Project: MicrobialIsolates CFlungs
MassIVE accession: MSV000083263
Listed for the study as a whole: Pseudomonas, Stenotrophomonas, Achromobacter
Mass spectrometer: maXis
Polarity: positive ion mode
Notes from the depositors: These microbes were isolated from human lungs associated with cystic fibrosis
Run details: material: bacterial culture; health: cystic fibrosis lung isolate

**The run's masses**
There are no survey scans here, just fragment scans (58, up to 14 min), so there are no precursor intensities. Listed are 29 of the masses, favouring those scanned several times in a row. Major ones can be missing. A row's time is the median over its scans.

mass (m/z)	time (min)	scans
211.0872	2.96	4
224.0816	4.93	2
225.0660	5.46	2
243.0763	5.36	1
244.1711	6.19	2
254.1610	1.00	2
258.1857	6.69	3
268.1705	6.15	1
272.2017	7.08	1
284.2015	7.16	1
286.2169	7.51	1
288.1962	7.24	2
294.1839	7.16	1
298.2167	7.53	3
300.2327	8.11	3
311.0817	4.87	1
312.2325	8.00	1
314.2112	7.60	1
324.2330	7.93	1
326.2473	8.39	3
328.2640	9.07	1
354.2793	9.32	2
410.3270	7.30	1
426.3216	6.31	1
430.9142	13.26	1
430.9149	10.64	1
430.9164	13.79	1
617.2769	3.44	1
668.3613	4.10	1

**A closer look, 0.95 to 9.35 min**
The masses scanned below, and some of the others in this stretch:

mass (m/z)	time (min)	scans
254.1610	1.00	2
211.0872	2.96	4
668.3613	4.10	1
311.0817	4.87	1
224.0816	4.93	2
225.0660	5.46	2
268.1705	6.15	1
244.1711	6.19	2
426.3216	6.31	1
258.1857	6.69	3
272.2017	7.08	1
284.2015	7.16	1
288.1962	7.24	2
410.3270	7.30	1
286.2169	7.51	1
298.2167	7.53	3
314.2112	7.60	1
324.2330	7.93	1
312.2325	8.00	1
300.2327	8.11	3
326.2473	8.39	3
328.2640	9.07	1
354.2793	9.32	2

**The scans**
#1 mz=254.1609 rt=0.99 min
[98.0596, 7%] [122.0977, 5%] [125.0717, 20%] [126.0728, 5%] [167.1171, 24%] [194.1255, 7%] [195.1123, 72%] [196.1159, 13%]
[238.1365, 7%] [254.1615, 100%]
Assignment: Tentatively Verpacamide A, NC(N)=NCCCC1NC(=O)C2CCCN2C1=O or a related isomer (C11H19N5O2, [M+H]+).
Peaks:
  98.0596 C5H8NO+ loss of C6H12N4O
  122.0977 C8H12N+ loss of C3H8N4O2
  125.0717 C6H9N2O+ loss of C5H11N3O
  167.1171 C9H15N2O+ loss of C2H5N3O
  195.1123 C10H15N2O2+ loss of CH5N3
  254.1615 C11H20N5O2+ (precursor)

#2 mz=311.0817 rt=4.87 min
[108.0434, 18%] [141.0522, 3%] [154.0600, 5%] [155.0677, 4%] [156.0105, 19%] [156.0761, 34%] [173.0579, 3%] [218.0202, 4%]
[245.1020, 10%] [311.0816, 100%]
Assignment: Likely Sulfadimethoxine, COc1cc(NS(=O)(=O)c2ccc(N)cc2)nc(OC)n1 (C12H14N4O4S, [M+H]+).
Peaks:
  108.0434 C6H6NO+
  154.0600 C6H8N3O2+ loss of C6H7NO2S
  156.0105 C6H6NO2S+ loss of C6H9N3O2
  156.0761 C6H10N3O2+ loss of C6H5NO2S
  245.1020 C12H13N4O2+ loss of H2O2S
  311.0816 C12H15N4O4S+ (precursor)
Possible structures for C12H14N4O4S [M+H]+ (probability):
  Sulfadimethoxine, COc1cc(NS(=O)(=O)c2ccc(N)cc2)nc(OC)n1 (0.78)
  sulphamoprine, COc1cc(OC)nc(NS(=O)(=O)c2ccc(N)cc2)n1 (0.09)
  Sulfadoxine, COc1ncnc(NS(=O)(=O)c2ccc(N)cc2)c1OC (0.05)
  none of these (0.08)

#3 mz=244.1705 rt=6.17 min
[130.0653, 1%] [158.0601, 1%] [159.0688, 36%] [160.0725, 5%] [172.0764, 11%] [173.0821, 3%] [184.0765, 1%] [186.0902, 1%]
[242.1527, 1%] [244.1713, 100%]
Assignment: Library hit: HHQ; C16H21NO; [M+H]+; CCCCCCCc1cc(=O)c2ccccc2[nH]1. Isomers are not excluded. Class: Organoheterocyclic compounds > Quinolines and derivatives.
Peaks:
  130.0653 C9H8N+ loss of C7H14O
  158.0601 C10H8NO+ loss of C6H14
  172.0764 C11H10NO+ loss of C5H12
  186.0902 C12H12NO+ loss of C4H10
  244.1713 C16H22NO+ (precursor)

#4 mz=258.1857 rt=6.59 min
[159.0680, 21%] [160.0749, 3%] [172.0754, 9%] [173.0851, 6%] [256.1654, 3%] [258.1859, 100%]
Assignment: Likely formula C17H23NO ([M+H]+, ion C17H24NO+). Likely class: Quinolines and derivatives.
Peaks:
  160.0749 C10H10NO+ loss of C7H14
  172.0754 C11H10NO+ loss of C6H14
  258.1859 C17H24NO+ (precursor)
Possible structures for C17H23NO [M+H]+ (probability):
  2-n-octyl-4-hydroxyquinoline, CCCCCCCCc1cc(=O)c2ccccc2[nH]1 (0.48)
  none of these (0.52)

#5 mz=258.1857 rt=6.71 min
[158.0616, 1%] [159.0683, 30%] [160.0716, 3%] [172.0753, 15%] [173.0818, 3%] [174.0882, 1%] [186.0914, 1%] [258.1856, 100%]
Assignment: Tentatively 2-n-octyl-4-hydroxyquinoline, CCCCCCCCc1cc(=O)c2ccccc2[nH]1 (C17H23NO, [M+H]+). Likely class: Quinolines and derivatives.
Peaks:
  172.0753 C11H10NO+ loss of C6H14
  186.0914 C12H12NO+ loss of C5H12
  258.1856 C17H24NO+ (precursor)
Possible structures for C17H23NO [M+H]+ (probability):
  2-n-octyl-4-hydroxyquinoline, CCCCCCCCc1cc(=O)c2ccccc2[nH]1 (0.63)
  2-(6-methylheptyl)-1H-quinolin-4-one, CC(C)CCCCCc1cc(=O)c2ccccc2[nH]1 (0.05)
  2-(4-methylheptyl)-1H-quinolin-4-one, CCCC(C)CCCc1cc(=O)c2ccccc2[nH]1 (0.04)
  none of these (0.28)

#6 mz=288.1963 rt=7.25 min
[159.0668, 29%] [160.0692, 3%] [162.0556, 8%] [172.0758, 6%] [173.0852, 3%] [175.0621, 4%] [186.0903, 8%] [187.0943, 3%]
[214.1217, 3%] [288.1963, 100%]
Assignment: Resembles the [M+H]+ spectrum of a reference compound (CCCCCCCCCc1c(C)c(O)c2ccccc2[n+]1[O-], m/z 302.2115); the precursor differs by -CH2. Likely C18H25NO2, observed as [M+H]+. The scaffold is a hypothesis.
Peaks:
  162.0556 C9H8NO2+ loss of C9H18
  172.0758 C11H10NO+ loss of C7H16O
  186.0903 C12H12NO+ loss of C6H14O
  214.1217 C14H16NO+ loss of C4H10O
  288.1963 C18H26NO2+ (precursor)

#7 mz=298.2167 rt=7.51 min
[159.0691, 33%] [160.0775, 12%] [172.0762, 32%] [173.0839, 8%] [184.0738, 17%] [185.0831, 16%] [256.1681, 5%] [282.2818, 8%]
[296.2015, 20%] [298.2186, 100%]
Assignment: C20H28NO+ fits the precursor's mass; [M+H]+ of C20H27NO. Structure not assigned.
Peaks:
  172.0762 C11H10NO+ loss of C9H18
  256.1681 C17H22NO+ loss of C3H6
  298.2186 C20H28NO+ (precursor)

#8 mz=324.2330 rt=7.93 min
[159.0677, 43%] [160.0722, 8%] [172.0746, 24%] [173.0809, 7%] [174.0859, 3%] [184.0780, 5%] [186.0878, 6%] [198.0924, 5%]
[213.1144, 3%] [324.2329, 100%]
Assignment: Tentative composition C22H30NO+.
Peaks:
  172.0746 C11H10NO+ loss of C11H20
  198.0924 C13H12NO+ loss of C9H18
  324.2329 C22H30NO+ (precursor)

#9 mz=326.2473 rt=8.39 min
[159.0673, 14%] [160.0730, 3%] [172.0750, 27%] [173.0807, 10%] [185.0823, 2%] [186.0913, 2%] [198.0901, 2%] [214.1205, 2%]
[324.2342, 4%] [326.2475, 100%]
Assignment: Likely formula C22H31NO ([M+H]+, ion C22H32NO+). Likely class: Quinolines and derivatives.
Peaks:
  172.0750 C11H10NO+ loss of C11H22
  186.0913 C12H12NO+ loss of C10H20
  198.0901 C13H12NO+ loss of C9H20
  214.1205 C14H16NO+ loss of C8H16
  326.2475 C22H32NO+ (precursor)

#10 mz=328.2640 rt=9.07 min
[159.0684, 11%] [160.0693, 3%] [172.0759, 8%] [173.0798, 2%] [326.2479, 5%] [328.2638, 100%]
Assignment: Tentatively 2-Tridecyl-1H-quinolin-4-one, CCCCCCCCCCCCCc1cc(=O)c2ccccc2[nH]1 or a related isomer (C22H33NO, [M+H]+). Likely class: Quinolines and derivatives.
Peaks:
  172.0759 C11H10NO+ loss of C11H24
  328.2638 C22H34NO+ (precursor)

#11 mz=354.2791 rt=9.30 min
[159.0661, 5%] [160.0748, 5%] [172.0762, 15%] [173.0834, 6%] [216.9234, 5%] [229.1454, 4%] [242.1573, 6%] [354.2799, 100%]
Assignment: Likely formula C24H35NO ([M+H]+, ion C24H36NO+). Likely class: Quinolines and derivatives.
Peaks:
  160.0748 C10H10NO+ loss of C14H26
  172.0762 C11H10NO+ loss of C13H26
  354.2799 C24H36NO+ (precursor)
Possible structures for C24H35NO [M+H]+ (probability):
  CCCCCCCCC=CCCCCCc1cc(=O)c2ccccc2[nH]1 (in silico) (0.12)
  none of these (0.88)

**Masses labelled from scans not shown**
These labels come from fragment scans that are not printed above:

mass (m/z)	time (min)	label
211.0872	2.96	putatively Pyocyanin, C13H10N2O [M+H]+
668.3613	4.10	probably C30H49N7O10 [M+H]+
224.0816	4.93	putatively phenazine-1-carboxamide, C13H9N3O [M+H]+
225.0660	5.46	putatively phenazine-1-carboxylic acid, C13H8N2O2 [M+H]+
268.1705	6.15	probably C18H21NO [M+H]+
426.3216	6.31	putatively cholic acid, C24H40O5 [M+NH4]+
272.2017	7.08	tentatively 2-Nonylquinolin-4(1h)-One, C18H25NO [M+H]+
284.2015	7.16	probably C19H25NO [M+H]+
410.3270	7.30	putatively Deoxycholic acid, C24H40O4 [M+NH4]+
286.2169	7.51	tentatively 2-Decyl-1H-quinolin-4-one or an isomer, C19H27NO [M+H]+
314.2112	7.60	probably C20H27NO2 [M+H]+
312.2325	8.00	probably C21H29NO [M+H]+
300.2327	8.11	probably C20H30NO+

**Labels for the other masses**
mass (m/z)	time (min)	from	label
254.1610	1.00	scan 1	tentatively Verpacamide A or an isomer, C11H19N5O2 [M+H]+
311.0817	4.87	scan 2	likely Sulfadimethoxine, C12H14N4O4S [M+H]+, often an added standard
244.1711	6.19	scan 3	putatively HHQ, C16H21NO [M+H]+
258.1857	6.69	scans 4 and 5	tentatively 2-n-octyl-4-hydroxyquinoline, C17H23NO [M+H]+
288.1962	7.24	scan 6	probably C18H25NO2 [M+H]+
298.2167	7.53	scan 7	probably C20H27NO [M+H]+
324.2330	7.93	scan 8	tentatively C22H30NO+
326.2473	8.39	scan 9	probably C22H31NO [M+H]+
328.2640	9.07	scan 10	tentatively 2-Tridecyl-1H-quinolin-4-one or an isomer, C22H33NO [M+H]+
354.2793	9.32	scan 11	probably C24H35NO [M+H]+